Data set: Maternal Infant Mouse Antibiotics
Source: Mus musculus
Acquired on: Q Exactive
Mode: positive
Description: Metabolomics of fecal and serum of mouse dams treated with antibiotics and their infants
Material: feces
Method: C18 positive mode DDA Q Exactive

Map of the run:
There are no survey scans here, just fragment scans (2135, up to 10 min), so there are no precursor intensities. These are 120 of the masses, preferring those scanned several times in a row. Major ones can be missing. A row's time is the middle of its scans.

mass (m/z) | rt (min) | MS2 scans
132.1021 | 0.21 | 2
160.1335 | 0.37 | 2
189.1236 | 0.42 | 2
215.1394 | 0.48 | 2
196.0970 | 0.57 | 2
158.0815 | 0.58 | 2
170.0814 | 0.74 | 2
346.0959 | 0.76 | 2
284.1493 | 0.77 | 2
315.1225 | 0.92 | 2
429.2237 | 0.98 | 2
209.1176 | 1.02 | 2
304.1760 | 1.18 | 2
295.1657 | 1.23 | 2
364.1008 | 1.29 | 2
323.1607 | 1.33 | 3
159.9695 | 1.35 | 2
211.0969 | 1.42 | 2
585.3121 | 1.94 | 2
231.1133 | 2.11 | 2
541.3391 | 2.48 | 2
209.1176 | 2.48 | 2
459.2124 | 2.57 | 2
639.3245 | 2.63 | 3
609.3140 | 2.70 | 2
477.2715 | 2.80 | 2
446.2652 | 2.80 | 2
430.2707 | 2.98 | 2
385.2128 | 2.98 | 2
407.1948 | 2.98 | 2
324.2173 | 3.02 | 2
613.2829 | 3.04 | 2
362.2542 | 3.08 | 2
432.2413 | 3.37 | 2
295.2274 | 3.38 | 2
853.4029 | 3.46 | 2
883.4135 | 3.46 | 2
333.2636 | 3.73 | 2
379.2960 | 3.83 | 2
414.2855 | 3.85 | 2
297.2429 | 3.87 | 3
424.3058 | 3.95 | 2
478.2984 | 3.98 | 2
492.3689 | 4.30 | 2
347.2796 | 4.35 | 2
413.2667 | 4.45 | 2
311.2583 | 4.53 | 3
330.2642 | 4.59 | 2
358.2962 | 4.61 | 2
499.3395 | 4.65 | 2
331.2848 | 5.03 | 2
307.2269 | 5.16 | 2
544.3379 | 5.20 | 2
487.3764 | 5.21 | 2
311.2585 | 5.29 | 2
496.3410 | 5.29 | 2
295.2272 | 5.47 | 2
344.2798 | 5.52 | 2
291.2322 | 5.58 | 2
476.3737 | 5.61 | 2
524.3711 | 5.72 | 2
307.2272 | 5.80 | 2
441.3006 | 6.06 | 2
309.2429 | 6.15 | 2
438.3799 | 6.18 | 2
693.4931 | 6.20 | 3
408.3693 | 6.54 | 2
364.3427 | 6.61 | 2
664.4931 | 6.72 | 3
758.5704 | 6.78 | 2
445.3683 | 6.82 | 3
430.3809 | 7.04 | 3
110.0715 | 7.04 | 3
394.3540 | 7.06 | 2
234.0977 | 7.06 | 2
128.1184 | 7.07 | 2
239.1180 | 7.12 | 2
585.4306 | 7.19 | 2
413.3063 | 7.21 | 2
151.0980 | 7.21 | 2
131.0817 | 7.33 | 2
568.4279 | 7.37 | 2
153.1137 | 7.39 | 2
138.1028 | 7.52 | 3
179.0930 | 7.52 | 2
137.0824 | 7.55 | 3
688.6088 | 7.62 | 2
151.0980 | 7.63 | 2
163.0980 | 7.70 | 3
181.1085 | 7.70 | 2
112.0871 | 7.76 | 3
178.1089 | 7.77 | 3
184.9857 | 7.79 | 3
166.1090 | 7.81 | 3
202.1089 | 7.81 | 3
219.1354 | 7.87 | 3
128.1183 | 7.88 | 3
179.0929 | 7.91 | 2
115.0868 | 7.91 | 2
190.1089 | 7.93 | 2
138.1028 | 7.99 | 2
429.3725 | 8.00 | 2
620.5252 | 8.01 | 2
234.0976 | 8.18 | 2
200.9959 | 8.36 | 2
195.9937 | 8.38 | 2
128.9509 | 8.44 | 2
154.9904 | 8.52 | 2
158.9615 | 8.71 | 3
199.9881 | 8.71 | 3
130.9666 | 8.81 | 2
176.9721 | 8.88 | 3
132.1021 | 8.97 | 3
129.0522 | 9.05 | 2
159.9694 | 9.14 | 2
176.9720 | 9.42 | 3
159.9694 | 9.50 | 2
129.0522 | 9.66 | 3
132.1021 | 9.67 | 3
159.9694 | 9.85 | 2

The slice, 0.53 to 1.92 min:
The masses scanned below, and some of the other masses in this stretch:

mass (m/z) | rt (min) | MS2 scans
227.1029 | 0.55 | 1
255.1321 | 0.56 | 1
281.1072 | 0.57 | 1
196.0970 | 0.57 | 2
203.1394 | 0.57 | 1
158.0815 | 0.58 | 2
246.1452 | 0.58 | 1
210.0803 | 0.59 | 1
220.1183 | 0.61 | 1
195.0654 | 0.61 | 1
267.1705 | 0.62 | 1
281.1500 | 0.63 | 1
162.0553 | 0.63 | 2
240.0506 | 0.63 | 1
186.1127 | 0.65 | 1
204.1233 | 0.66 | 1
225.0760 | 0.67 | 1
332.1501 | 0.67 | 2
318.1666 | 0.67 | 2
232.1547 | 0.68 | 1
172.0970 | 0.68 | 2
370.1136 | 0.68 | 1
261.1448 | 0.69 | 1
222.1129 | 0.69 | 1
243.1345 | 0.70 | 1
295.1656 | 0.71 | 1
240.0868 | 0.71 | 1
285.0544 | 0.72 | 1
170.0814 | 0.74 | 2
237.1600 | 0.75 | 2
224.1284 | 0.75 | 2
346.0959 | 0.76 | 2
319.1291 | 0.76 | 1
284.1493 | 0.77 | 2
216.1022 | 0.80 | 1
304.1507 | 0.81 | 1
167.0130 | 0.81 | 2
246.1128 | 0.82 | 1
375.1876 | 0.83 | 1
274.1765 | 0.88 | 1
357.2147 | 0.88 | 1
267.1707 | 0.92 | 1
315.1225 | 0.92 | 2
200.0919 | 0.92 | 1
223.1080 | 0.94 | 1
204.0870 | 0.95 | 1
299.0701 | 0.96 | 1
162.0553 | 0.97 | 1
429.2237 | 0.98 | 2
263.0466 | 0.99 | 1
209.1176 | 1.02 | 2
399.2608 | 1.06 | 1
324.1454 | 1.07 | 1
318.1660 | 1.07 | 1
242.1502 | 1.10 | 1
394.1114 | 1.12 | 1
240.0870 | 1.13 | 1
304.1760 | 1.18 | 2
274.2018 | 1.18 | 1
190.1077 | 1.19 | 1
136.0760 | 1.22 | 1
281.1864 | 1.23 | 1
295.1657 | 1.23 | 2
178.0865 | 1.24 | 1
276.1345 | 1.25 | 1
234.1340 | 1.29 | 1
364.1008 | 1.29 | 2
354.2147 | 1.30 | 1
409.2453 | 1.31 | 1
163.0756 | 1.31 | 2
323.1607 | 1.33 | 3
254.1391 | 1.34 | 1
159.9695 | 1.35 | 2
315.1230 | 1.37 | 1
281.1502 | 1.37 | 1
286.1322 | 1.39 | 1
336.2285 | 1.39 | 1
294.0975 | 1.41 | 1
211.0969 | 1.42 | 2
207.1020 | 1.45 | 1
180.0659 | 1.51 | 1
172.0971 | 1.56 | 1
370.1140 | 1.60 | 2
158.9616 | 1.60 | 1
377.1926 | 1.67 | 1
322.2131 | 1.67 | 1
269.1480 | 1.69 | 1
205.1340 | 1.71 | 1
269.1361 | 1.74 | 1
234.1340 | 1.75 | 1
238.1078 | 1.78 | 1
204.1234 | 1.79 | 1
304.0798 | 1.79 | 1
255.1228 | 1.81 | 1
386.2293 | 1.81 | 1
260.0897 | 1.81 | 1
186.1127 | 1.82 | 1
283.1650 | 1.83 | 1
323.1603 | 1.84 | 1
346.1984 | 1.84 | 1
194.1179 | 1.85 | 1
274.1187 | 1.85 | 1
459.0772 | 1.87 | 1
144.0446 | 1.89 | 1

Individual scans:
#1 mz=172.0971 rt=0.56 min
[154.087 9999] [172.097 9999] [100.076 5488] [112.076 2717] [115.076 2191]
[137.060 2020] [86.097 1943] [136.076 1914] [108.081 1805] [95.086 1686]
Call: Ion C8H14NO3+, likely [M+H]+ of C8H13NO3; structure open. (p = 0.84).
Assigned peaks:
86.097 C5H12N+
95.086 C7H11+
100.076 C5H10NO+
108.081 C7H10N+
112.076 C6H10NO+
115.076 C6H11O2+
136.076 C8H10NO+
137.060 C8H9O2+
154.087 C8H12NO2+
172.097 C8H14NO3+ (precursor)
Ranked candidates for C8H13NO3 [M+H]+:
C=CC(=O)CCCC(N)C(=O)O (in silico): 0.07
2-hexenoylglycine, CCCC=CC(=O)C(N)C(=O)O: 0.03
Epogymnolactam, CCCCC1(O)NC(=O)C2OC21: 0.03
not listed: 0.87

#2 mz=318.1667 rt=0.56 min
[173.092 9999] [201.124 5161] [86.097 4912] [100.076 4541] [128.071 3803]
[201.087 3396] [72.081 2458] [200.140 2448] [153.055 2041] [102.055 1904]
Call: Ion C13H24N3O6+, likely [M+H]+ of C13H23N3O6; structure open. (p = 0.99).
Assigned peaks:
72.081 C4H10N+
86.097 C5H12N+
100.076 C5H10NO+
102.055 C4H8NO2+
128.071 C6H10NO2+
153.055 C8H9O3+
173.092 C7H13N2O3+
200.140 C9H18N3O2+
201.087 C8H13N2O4+
201.124 C9H17N2O3+

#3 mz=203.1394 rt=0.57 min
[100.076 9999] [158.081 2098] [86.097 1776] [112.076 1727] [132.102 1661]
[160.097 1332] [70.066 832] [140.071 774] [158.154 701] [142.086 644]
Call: Ion C9H19N2O3+, likely [M+H]+ of C9H18N2O3; structure open. (p = 0.93). Class: Carboxylic acids and derivatives.
Assigned peaks:
70.066 C4H8N+
86.097 C5H12N+
100.076 C5H10NO+
112.076 C6H10NO+
132.102 C6H14NO2+
140.071 C7H10NO2+
142.086 C7H12NO2+
158.081 C7H12NO3+
160.097 C7H14NO3+
Ranked candidates for C9H18N2O3 [M+H]+:
Ala-Leu, CC(C)CC(NC(=O)C(C)N)C(=O)O: 0.11
Ala-Ile, CCC(C)C(NC(=O)C(C)N)C(=O)O: 0.08
not listed: 0.81

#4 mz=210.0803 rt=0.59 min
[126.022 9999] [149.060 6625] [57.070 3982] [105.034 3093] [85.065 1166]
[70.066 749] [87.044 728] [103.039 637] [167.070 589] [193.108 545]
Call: Ion C7H16NO4S+, likely [M+H]+ of C7H15NO4S; structure open. (p = 0.91). Class: Fatty Acyls.
Assigned peaks:
57.070 C4H9+
70.066 C4H8N+
85.065 C5H9O+
87.044 C4H7O2+
103.039 C4H7O3+
105.034 C7H5O+
126.022 C2H8NO3S+

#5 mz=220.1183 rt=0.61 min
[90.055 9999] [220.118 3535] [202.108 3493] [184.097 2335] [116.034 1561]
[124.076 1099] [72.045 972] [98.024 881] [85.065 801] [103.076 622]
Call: [M+H]+, C9H17NO5, CC(C)(CO)C(O)C(=O)NCCC(=O)O, pantothenic acid [level 2]. Belongs to Organic oxygen compounds / Organooxygen compounds.
Assigned peaks:
72.045 C3H6NO+
85.065 C5H9O+
90.055 C3H8NO2+
98.024 C4H4NO2+
103.076 C5H11O2+ from *C(O)C(C)(C)CO
116.034 C4H6NO3+ from *C(=O)NCCC(=O)O
124.076 C7H10NO+
184.097 C9H14NO3+
202.108 C9H16NO4+
220.118 C9H18NO5+ (precursor)

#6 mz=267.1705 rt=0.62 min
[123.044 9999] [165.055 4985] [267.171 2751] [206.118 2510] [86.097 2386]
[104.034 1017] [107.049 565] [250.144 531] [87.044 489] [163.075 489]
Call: Ion C14H23N2O3+, likely [M+H]+ of C14H22N2O3; structure open. (p = 0.70).
Assigned peaks:
86.097 C5H12N+
87.044 C4H7O2+
104.034 C3H6NO3+
107.049 C7H7O+
123.044 C7H7O2+
163.075 C10H11O2+
165.055 C9H9O3+
206.118 C12H16NO2+
250.144 C14H20NO3+
267.171 C14H23N2O3+ (precursor)
Ranked candidates for C14H22N2O3 [M+H]+:
N-(5-aminopentyl)-3-(3,4-dihydroxyphenyl)propanamide, NCCCCCNC(=O)CCc1ccc(O)c(O)c1: 0.26
NCCCCCNC(Cc1ccc(O)cc1)C(=O)O (in silico): 0.05
not listed: 0.69

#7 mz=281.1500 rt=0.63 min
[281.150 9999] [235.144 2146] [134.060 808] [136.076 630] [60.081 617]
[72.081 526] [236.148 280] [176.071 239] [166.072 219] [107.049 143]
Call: Ion formula probably C14H21N2O4+. (p = 0.90). Class: Carboxylic acids and derivatives.
Assigned peaks:
60.081 C3H10N+
72.081 C4H10N+
107.049 C7H7O+
134.060 C8H8NO+
136.076 C8H10NO+
176.071 C10H10NO2+
235.144 C13H19N2O2+
281.150 C14H21N2O4+ (precursor)
Ranked candidates for C14H20N2O4 [M+H]+:
CCC(C)C(N=Cc1c(CO)cnc(C)c1O)C(=O)O: 0.17
Val-Tyr, CC(C)C(N)C(=O)NC(Cc1ccc(O)cc1)C(=O)O: 0.03
not listed: 0.80

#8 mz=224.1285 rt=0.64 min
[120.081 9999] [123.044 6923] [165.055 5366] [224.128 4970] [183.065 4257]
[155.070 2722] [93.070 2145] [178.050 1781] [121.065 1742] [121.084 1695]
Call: Composition C12H18NO3+; not identified further. (p = 0.98).
Assigned peaks:
93.070 C7H9+
120.081 C8H10N+
121.065 C8H9O+
123.044 C7H7O2+
155.070 C8H11O3+
165.055 C9H9O3+
224.128 C12H18NO3+ (precursor)

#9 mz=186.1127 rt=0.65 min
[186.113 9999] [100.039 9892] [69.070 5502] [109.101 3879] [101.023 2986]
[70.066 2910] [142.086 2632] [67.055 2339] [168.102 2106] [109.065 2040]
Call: Elutes with scan 3, and the two masses fit one molecule, C9H18N2O3, as [M+H]+ there and [M+H-NH3]+ here. The ion is then C9H16NO3+.
Assigned peaks:
67.055 C5H7+
69.070 C5H9+
70.066 C4H8N+
100.039 C4H6NO2+
101.023 C4H5O3+
109.065 C7H9O+
109.101 C8H13+
142.086 C7H12NO2+
168.102 C9H14NO2+
186.113 C9H16NO3+ (precursor)

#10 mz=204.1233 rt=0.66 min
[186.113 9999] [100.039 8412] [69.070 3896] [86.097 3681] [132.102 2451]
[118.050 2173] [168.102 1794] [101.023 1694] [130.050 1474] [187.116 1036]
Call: Composition C9H18NO4+; not identified further. (p = 1.00).
Assigned peaks:
69.070 C5H9+
86.097 C5H12N+
100.039 C4H6NO2+
101.023 C4H5O3+
118.050 C4H8NO3+
130.050 C5H8NO3+
132.102 C6H14NO2+
168.102 C9H14NO2+
186.113 C9H16NO3+

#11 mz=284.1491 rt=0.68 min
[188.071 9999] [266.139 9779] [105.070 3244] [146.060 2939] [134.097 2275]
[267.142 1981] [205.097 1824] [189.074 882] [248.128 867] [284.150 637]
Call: Ion C14H22NO5+, likely [M+H]+ of C14H21NO5; structure open. (p = 0.85).
Assigned peaks:
105.070 C8H9+
134.097 C9H12N+
146.060 C9H8NO+
188.071 C11H10NO2+
248.128 C14H18NO3+
266.139 C14H20NO4+
284.150 C14H22NO5+ (precursor)

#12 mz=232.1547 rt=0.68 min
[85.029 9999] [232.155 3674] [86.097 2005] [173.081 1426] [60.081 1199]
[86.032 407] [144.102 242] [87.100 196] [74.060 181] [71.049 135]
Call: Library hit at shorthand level: CAR 4:0 | C11H21NO4 | [M+H]+. Branching and the place of the chain on the backbone are not determined. Class: acylcarnitine.
Assigned peaks:
60.081 C3H10N+
71.049 C4H7O+
85.029 C4H5O2+
144.102 C7H14NO2+
173.081 C8H13O4+
232.155 C11H22NO4+ (precursor)

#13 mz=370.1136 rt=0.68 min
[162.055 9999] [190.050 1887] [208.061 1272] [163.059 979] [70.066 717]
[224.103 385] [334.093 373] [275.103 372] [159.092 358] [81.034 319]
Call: Ion C16H20NO9+, likely [M+H]+ of C16H19NO9; structure open. (p = 0.96).
Assigned peaks:
70.066 C4H8N+
162.055 C9H8NO2+
190.050 C10H8NO3+
208.061 C10H10NO4+

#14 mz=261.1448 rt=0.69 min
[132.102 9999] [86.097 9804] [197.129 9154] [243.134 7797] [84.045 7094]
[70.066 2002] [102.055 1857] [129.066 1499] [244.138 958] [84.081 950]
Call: Ion C11H21N2O5+, likely [M+H]+ of C11H20N2O5; structure open. (p = 0.96). Class: Carboxylic acids and derivatives.
Assigned peaks:
70.066 C4H8N+
84.045 C4H6NO+
84.081 C5H10N+
86.097 C5H12N+
102.055 C4H8NO2+
129.066 C5H9N2O2+
132.102 C6H14NO2+
197.129 C10H17N2O2+
243.134 C11H19N2O4+
Ranked candidates for C11H20N2O5 [M+H]+:
glutamylisoleucine, CCC(C)C(NC(=O)C(N)CCC(=O)O)C(=O)O: 0.43
Glu-Leu, CC(C)CC(NC(=O)C(N)CCC(=O)O)C(=O)O: 0.03
gamma-Glu-Ile, CCC(C)C(NC(=O)CCC(N)C(=O)O)C(=O)O: 0.03
not listed: 0.51

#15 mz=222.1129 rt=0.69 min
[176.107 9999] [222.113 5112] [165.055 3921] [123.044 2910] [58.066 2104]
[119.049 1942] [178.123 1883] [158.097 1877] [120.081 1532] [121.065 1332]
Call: Ion C12H16NO3+, likely [M+H]+ of C12H15NO3; structure open. (p = 0.96).
Assigned peaks:
58.066 C3H8N+
119.049 C8H7O+
120.081 C8H10N+
121.065 C8H9O+
123.044 C7H7O2+
158.097 C11H12N+
165.055 C9H9O3+
176.107 C11H14NO+
178.123 C11H16NO+
222.113 C12H16NO3+ (precursor)
Ranked candidates for C12H15NO3 [M+H]+:
2-(cyclopropylamino)-3-(4-hydroxyphenyl)propanoic acid, O=C(O)C(Cc1ccc(O)cc1)NC1CC1: 0.32
3-(4-hydroxyphenyl)-2-(prop-2-enylamino)propanoic acid, C=CCNC(Cc1ccc(O)cc1)C(=O)O: 0.18
not listed: 0.50

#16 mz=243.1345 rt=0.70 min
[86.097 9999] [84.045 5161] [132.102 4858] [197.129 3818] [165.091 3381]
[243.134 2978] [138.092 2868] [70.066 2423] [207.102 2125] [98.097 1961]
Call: Appears at about the same time as scan 14, and together they fit one molecule, C11H20N2O5, as [M+H]+ there and [M+H-H2O]+ here. The ion is then C11H19N2O4+.
Assigned peaks:
70.066 C4H8N+
84.045 C4H6NO+
86.097 C5H12N+
98.097 C6H12N+
132.102 C6H14NO2+
138.092 C8H12NO+
165.091 C10H13O2+
197.129 C10H17N2O2+
243.134 C11H19N2O4+ (precursor)

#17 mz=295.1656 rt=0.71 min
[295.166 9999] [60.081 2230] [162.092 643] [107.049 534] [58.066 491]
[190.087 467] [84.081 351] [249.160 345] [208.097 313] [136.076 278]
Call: Ion C15H23N2O4+, likely [M]+ of C15H23N2O4; structure open. (p = 0.92). Class: Carboxylic acids and derivatives.
Assigned peaks:
58.066 C3H8N+
60.081 C3H10N+
84.081 C5H10N+
107.049 C7H7O+
136.076 C8H10NO+
162.092 C10H12NO+
190.087 C11H12NO2+
208.097 C11H14NO3+
249.160 C14H21N2O2+
295.166 C15H23N2O4+ (precursor)
Ranked candidates for C15H23N2O4 [M]+:
CC(C(=O)NC(Cc1ccc(O)cc1)C(=O)O)[N+](C)(C)C (in silico): 0.22
not listed: 0.78

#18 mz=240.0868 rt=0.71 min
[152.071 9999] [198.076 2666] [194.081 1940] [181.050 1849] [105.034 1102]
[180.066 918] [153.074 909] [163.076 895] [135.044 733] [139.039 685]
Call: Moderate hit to N-Acetyl-3-hydroxy-L-tyrosine, CC(=O)NC(Cc1ccc(O)c(O)c1)C(=O)O; C11H13NO5 as [M+H]+. The formula is firmer than the structure. Class: Organic acids and derivatives > Carboxylic acids and derivatives.
Assigned peaks:
135.044 C8H7O2+
139.039 C7H7O3+
152.071 C8H10NO2+
180.066 C9H10NO3+
181.050 C9H9O4+
194.081 C10H12NO3+
198.076 C9H12NO4+

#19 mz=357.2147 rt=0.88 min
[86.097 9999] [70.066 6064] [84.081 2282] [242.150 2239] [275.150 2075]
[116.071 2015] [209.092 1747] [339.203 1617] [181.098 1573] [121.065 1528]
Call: Ion formula probably C16H29N4O5+. This scan alone may not settle the call. (p = 0.73).
Assigned peaks:
70.066 C4H8N+
84.081 C5H10N+
86.097 C5H12N+
116.071 C5H10NO2+
121.065 C8H9O+
181.098 C9H13N2O2+
209.092 C10H13N2O3+
242.150 C11H20N3O3+
275.150 C14H19N4O2+
339.203 C16H27N4O4+
Ranked candidates for C16H28N4O5 [M+H]+:
Gln-Pro-Leu, CC(C)CC(NC(=O)C1CCCN1C(=O)C(N)CCC(N)=O)C(=O)O: 0.17
Gln-Pro-Ile, CCC(C)C(NC(=O)C1CCCN1C(=O)C(N)CCC(N)=O)C(=O)O: 0.10
not listed: 0.73

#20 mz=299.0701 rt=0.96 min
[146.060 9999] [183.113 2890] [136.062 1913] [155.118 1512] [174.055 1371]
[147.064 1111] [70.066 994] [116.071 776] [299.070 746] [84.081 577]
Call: Formula candidates: C12H15N2O5S+, score 0.89. The first would be C12H14N2O5S as [M+H]+. Assuming C12H15N2O5S+: assigned product ions: 183.113 C9H15N2O2+, 174.055 C10H8NO2+, 146.060 C9H8NO+, 116.071 C5H10NO2+, 84.081 C5H10N+, 70.066 C4H8N+. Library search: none.

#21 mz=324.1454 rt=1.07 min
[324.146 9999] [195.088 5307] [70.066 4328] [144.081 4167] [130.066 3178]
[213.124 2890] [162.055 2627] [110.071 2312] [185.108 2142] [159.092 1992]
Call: Losses from the precursor: C6H12O6 to 144.081. Low-mass fragments fit 159.092 C10H11N2+, 144.081 C10H10N+, 130.066 C9H8N+, 110.071 C5H8N3+, 70.066 C4H8N+. Possible markers: 159.092 (tryptophan immonium), 130.066 (indole methylene), 110.071 (histidine immonium). No confident formula. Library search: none.

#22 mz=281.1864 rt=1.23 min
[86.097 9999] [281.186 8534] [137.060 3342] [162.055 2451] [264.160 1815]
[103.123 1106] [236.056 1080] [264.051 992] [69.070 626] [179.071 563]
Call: Ion C15H25N2O3+, likely [M+H]+ of C15H24N2O3; structure open. (p = 0.97). Class: Phenols.
Assigned peaks:
69.070 C5H9+
86.097 C5H12N+
103.123 C5H15N2+
137.060 C8H9O2+
179.071 C10H11O3+
264.160 C15H22NO3+
281.186 C15H25N2O3+ (precursor)
Ranked candidates for C15H24N2O3 [M+H]+:
COc1cc(CCC(=O)NCCCCCN)ccc1O (in silico): 0.19
not listed: 0.81

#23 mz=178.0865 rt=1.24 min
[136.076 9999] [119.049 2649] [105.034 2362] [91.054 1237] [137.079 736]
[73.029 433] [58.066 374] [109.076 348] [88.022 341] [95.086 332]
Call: Ion C10H12NO2+, likely [M+H]+ of C10H11NO2; structure open. (p = 0.71).
Assigned peaks:
73.029 C3H5O2+
91.054 C7H7+
105.034 C7H5O+
119.049 C8H7O+
136.076 C8H10NO+

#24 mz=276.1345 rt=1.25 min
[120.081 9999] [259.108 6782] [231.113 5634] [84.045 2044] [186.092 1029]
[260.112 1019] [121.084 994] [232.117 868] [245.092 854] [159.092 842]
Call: Composition C14H18N3O3+; not identified further. (p = 1.00). Class: Carboxylic acids and derivatives.
Assigned peaks:
84.045 C4H6NO+
120.081 C8H10N+
159.092 C10H11N2+
186.092 C12H12NO+
231.113 C13H15N2O2+
245.092 C13H13N2O3+
259.108 C14H15N2O3+

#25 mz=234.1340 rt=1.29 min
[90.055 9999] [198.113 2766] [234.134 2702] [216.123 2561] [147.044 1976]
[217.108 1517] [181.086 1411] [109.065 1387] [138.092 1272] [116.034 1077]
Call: Ion C10H20NO5+, likely [M+H]+ of C10H19NO5; structure open. (p = 0.71).
Assigned peaks:
90.055 C3H8NO2+
109.065 C7H9O+
116.034 C4H6NO3+
138.092 C8H12NO+
181.086 C10H13O3+
198.113 C10H16NO3+
216.123 C10H18NO4+
217.108 C10H17O5+
234.134 C10H20NO5+ (precursor)
Ranked candidates for C10H19NO5 [M+H]+:
CC(O)C(C)(C)C(O)C(=O)NCCC(=O)O: 0.26
not listed: 0.74

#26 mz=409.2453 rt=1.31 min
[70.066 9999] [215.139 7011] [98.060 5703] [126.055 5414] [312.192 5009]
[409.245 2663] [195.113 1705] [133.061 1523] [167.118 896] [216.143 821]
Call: Ion C20H33N4O5+, likely [M+H]+ of C20H32N4O5; structure open. (p = 0.98). Class: Polypeptides.
Assigned peaks:
70.066 C4H8N+
98.060 C5H8NO+
126.055 C6H8NO2+
133.061 C4H9N2O3+
167.118 C9H15N2O+
195.113 C10H15N2O2+
215.139 C10H19N2O3+
312.192 C15H26N3O4+
409.245 C20H33N4O5+ (precursor)
Ranked candidates for C20H32N4O5 [M+H]+:
CC(C)C(NC(=O)C1CCCN1C(=O)C1CCCN1C(=O)C1CCCN1)C(=O)O (in silico): 0.22
not listed: 0.78

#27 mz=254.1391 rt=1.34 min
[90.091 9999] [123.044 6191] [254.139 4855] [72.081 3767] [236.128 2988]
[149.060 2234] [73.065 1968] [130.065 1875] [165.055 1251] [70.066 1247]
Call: Ion C13H20NO4+, likely [M+H]+ of C13H19NO4; structure open. (p = 0.94). Class: Phenols.
Assigned peaks:
70.066 C4H8N+
72.081 C4H10N+
73.065 C4H9O+
90.091 C4H12NO+
123.044 C7H7O2+
130.065 C9H8N+
149.060 C9H9O2+
165.055 C9H9O3+
236.128 C13H18NO3+
254.139 C13H20NO4+ (precursor)

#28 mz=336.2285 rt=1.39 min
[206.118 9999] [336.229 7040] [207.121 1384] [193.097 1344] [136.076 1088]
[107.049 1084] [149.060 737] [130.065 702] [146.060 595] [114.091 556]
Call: Ion C18H30N3O3+, likely [M+H]+ of C18H29N3O3; structure open. (p = 0.83).
Assigned peaks:
107.049 C7H7O+
114.091 C6H12NO+
130.065 C9H8N+
136.076 C8H10NO+
146.060 C9H8NO+
149.060 C9H9O2+
193.097 C10H13N2O2+
206.118 C12H16NO2+
336.229 C18H30N3O3+ (precursor)
Ranked candidates for C18H29N3O3 [M+H]+:
CC(=O)NCCCCNCCCNC(=O)CCc1ccc(O)cc1 (in silico): 0.18
CC(=O)NCCCNCCCCNC(=O)CCc1ccc(O)cc1 (in silico): 0.03
not listed: 0.79

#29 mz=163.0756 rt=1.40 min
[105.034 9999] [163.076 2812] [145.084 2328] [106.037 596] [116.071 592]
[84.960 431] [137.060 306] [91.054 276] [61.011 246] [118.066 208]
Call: Composition C10H11O2+; not identified further. (p = 1.00).
Assigned peaks:
105.034 C7H5O+
163.076 C10H11O2+ (precursor)
Ranked candidates:
Benzoylacetone, CC(=O)CC(=O)c1ccccc1 as [M+H]+: 0.15
Allyl benzoate, C=CCOC(=O)c1ccccc1 as [M+H]+: 0.13
3-hydroxypropyl benzoate, O=C(OCCCO)c1ccccc1 as [M+H-H2O]+: 0.05
not listed: 0.67

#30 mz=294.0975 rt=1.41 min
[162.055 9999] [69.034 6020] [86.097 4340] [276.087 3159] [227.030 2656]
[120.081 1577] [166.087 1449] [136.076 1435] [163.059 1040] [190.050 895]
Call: Ion C14H16NO6+, likely [M+H]+ of C14H15NO6; structure open. (p = 0.72).
Assigned peaks:
69.034 C4H5O+
120.081 C8H10N+
136.076 C8H10NO+
162.055 C9H8NO2+
166.087 C9H12NO2+
190.050 C10H8NO3+
276.087 C14H14NO5+

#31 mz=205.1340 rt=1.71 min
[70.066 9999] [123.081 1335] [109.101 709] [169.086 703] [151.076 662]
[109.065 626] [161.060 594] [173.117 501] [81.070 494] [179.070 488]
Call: Ion C12H17N2O+, likely [M+H]+ of C12H16N2O; structure open. (p = 0.96).
Assigned peaks:
70.066 C4H8N+
81.070 C6H9+
109.065 C7H9O+
109.101 C8H13+
123.081 C8H11O+

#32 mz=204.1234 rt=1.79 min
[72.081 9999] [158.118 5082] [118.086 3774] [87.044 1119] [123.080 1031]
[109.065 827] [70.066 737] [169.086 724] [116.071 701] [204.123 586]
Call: Composition C9H18NO4+; not identified further. (p = 1.00). Class: Carboxylic acids and derivatives.
Assigned peaks:
70.066 C4H8N+
72.081 C4H10N+
87.044 C4H7O2+
109.065 C7H9O+
116.071 C5H10NO2+
118.086 C5H12NO2+
123.080 C8H11O+
158.118 C8H16NO2+
169.086 C9H13O3+
204.123 C9H18NO4+ (precursor)

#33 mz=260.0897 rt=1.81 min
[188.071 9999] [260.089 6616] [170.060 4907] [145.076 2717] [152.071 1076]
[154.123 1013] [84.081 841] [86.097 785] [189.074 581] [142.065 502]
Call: Ion C12H15NNaO4+, likely [M+Na]+ of C12H15NO4; structure open. This ion alone may not settle the call. (p = 0.91).
Assigned peaks:
84.081 C5H10N+
86.097 C5H12N+
142.065 C10H8N+
152.071 C8H10NO2+
170.060 C11H8NO+
188.071 C11H10NO2+
260.089 C12H15NNaO4+ (precursor)

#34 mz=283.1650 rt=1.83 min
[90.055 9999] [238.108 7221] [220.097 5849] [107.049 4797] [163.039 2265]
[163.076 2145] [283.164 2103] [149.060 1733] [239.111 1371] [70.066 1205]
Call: Losses from the precursor: C2H7N to 238.108. Low-mass fragments fit 107.049 C7H7O+, 90.055 C3H8NO2+, 70.066 C4H8N+. Formula candidates: C14H23N2O4+, score 0.13. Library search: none.

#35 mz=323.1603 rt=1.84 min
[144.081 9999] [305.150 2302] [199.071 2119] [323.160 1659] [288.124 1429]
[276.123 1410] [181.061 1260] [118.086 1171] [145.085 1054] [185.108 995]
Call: Ion C16H23N2O5+, likely [M+H]+ of C16H22N2O5; structure open. (p = 0.91).
Assigned peaks:
118.086 C5H12NO2+
144.081 C10H10N+
181.061 C8H9N2O3+
185.108 C12H13N2+
199.071 C8H11N2O4+
276.123 C15H18NO4+
288.124 C16H18NO4+
305.150 C16H21N2O4+
323.160 C16H23N2O5+ (precursor)

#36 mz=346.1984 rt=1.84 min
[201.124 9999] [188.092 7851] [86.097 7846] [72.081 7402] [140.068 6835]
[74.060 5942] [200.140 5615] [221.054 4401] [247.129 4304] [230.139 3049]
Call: Ion C15H28N3O6+, likely [M+H]+ of C15H27N3O6; structure open. This scan alone may not settle the call. (p = 0.86).
Assigned peaks:
72.081 C4H10N+
74.060 C3H8NO+
86.097 C5H12N+
188.092 C8H14NO4+
200.140 C9H18N3O2+
201.124 C9H17N2O3+
230.139 C11H20NO4+
247.129 C10H19N2O5+
Ranked candidates for C15H27N3O6 [M+H]+:
Asp-Ile-Val, CCC(C)C(NC(=O)C(N)CC(=O)O)C(=O)NC(C(=O)O)C(C)C: 0.15
Asp-Leu-Val, CC(C)CC(NC(=O)C(N)CC(=O)O)C(=O)NC(C(=O)O)C(C)C: 0.09
Leu-Asp-Val, CC(C)CC(N)C(=O)NC(CC(=O)O)C(=O)NC(C(=O)O)C(C)C: 0.05
Val-Glu-Val, CC(C)C(N)C(=O)NC(CCC(=O)O)C(=O)NC(C(=O)O)C(C)C: 0.03
not listed: 0.68

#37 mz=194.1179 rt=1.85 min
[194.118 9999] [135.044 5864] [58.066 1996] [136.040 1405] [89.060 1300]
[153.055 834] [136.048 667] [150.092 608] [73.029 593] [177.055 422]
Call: Composition C11H16NO2+; not identified further. (p = 0.99).
Assigned peaks:
58.066 C3H8N+
73.029 C3H5O2+
135.044 C8H7O2+
136.040 C7H6NO2+
150.092 C9H12NO+
194.118 C11H16NO2+ (precursor)

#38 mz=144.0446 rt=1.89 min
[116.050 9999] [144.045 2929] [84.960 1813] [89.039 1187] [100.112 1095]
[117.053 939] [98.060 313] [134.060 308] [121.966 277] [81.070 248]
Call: Composition C9H6NO+; not identified further. (p = 0.98).
Assigned peaks:
89.039 C7H5+
116.050 C8H6N+
144.045 C9H6NO+ (precursor)
Ranked candidates for C9H7NO2 [M+H-H2O]+:
Indole-2-carboxylic acid, O=C(O)c1cc2ccccc2[nH]1: 0.10
2-(Cyanomethyl)benzoic acid, N#CCc1ccccc1C(=O)O: 0.03
not listed: 0.87

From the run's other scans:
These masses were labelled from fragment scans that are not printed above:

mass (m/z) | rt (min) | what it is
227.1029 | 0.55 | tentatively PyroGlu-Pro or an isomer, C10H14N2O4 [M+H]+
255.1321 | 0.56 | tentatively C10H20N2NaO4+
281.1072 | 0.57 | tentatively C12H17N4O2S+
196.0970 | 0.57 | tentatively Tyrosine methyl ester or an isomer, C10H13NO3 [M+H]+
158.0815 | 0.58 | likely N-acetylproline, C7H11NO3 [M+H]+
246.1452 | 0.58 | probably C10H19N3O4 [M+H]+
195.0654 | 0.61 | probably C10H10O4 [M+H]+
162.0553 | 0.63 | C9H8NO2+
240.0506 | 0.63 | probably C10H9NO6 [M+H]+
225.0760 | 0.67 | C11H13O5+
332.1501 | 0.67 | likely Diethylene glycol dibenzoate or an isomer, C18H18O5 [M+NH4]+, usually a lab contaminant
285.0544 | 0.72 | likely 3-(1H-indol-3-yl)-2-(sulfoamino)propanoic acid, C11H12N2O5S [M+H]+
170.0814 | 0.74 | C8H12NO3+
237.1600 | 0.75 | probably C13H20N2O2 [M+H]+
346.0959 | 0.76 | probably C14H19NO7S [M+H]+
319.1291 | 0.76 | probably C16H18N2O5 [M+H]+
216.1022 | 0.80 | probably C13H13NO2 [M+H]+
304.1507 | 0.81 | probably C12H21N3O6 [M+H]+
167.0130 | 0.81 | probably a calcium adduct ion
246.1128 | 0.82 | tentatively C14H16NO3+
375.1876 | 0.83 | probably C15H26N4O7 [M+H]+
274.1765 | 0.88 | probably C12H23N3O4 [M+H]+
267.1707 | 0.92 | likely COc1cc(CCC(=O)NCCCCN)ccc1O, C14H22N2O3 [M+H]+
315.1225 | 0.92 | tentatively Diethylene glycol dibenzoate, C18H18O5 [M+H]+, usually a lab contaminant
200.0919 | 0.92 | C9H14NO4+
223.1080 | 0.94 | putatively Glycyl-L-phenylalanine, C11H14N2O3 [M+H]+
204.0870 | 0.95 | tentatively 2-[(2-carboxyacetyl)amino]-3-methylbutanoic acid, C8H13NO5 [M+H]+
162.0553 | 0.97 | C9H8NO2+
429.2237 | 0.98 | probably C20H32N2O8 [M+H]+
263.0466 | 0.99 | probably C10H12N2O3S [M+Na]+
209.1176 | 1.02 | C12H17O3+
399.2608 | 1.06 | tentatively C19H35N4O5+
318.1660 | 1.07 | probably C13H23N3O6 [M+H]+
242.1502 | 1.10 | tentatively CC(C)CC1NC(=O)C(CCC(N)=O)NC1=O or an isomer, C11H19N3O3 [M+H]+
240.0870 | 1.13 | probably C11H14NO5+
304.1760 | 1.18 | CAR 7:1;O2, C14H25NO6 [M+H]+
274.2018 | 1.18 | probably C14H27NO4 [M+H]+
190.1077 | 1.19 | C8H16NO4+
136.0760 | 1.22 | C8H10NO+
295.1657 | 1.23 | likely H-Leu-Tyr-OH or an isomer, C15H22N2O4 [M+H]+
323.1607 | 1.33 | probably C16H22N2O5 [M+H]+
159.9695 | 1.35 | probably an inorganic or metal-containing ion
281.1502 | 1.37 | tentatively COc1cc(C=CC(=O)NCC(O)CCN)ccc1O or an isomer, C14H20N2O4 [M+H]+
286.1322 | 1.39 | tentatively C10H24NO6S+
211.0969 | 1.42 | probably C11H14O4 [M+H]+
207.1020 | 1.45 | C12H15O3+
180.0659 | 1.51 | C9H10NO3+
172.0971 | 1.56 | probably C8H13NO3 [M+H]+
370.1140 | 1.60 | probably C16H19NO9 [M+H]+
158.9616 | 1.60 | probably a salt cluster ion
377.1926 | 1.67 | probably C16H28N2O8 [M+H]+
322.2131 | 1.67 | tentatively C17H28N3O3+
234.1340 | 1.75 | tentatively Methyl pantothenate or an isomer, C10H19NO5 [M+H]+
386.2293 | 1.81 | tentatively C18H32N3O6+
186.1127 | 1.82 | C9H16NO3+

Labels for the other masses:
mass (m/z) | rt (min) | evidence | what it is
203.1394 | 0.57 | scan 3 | probably C9H18N2O3 [M+H]+
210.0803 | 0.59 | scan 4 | probably C7H15NO4S [M+H]+
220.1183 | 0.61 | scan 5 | putatively pantothenic acid, C9H17NO5 [M+H]+
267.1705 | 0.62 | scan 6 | probably C14H22N2O3 [M+H]+
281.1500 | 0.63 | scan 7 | tentatively C14H21N2O4+
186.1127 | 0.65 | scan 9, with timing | probably [M+H-NH3]+ of the molecule that gives 203.1394 (C9H18N2O3)
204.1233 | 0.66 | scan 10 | C9H18NO4+
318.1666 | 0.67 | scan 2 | probably C13H23N3O6 [M+H]+
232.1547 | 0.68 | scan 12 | putatively CAR 4:0, C11H21NO4 [M+H]+
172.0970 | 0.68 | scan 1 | probably C8H13NO3 [M+H]+
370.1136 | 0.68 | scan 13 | probably C16H19NO9 [M+H]+
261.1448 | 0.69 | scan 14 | probably C11H20N2O5 [M+H]+
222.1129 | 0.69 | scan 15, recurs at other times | probably C12H15NO3 [M+H]+ (perhaps background, or a peak's tail)
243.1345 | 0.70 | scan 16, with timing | probably [M+H-H2O]+ of the molecule that gives 261.1448 (C11H20N2O5)
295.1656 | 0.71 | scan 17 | probably C15H23N2O4 [M]+
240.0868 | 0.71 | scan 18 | tentatively N-Acetyl-3-hydroxy-L-tyrosine or an isomer, C11H13NO5 [M+H]+
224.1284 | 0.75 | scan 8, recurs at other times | C12H18NO3+ (perhaps background, or a peak's tail)
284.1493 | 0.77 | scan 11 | probably C14H21NO5 [M+H]+
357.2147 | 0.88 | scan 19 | tentatively C16H29N4O5+
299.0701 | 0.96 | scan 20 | no label
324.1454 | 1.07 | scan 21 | no label
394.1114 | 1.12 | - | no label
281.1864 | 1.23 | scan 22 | probably C15H24N2O3 [M+H]+
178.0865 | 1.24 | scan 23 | probably C10H11NO2 [M+H]+
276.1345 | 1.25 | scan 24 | C14H18N3O3+
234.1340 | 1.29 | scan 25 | probably C10H19NO5 [M+H]+
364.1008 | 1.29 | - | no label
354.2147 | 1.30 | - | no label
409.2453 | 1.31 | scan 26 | probably C20H32N4O5 [M+H]+
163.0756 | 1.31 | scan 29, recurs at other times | C10H11O2+ (perhaps background, or a peak's tail)
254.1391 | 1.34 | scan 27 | probably C13H19NO4 [M+H]+
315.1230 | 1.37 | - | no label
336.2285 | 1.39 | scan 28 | probably C18H29N3O3 [M+H]+
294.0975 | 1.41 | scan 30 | probably C14H15NO6 [M+H]+
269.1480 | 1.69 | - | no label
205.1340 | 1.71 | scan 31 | probably C12H16N2O [M+H]+
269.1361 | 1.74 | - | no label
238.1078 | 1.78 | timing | probably [M+H]+ of the molecule that gives 260.0897 (C12H15NO4)
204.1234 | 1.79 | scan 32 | C9H18NO4+
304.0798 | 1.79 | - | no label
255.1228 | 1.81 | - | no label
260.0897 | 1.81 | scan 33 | probably C12H15NO4 [M+Na]+
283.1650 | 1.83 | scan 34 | no label
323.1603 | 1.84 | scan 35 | probably C16H22N2O5 [M+H]+
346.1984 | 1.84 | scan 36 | probably C15H27N3O6 [M+H]+
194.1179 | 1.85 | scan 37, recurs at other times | C11H16NO2+ (perhaps background, or a peak's tail)
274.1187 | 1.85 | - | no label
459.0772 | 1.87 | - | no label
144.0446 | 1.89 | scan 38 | C9H6NO+

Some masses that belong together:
- At 0.57 min, 2 masses probably come from one molecule, C9H18N2O3: 203.1394 [M+H]+ and 186.1127 [M+H-NH3]+.
- At 0.69 min, 2 masses probably come from one molecule, C11H20N2O5: 261.1448 [M+H]+ and 243.1345 [M+H-H2O]+.
- At 1.81 min, 2 masses probably come from one molecule, C12H15NO4: 260.0897 [M+Na]+ and 238.1078 [M+H]+.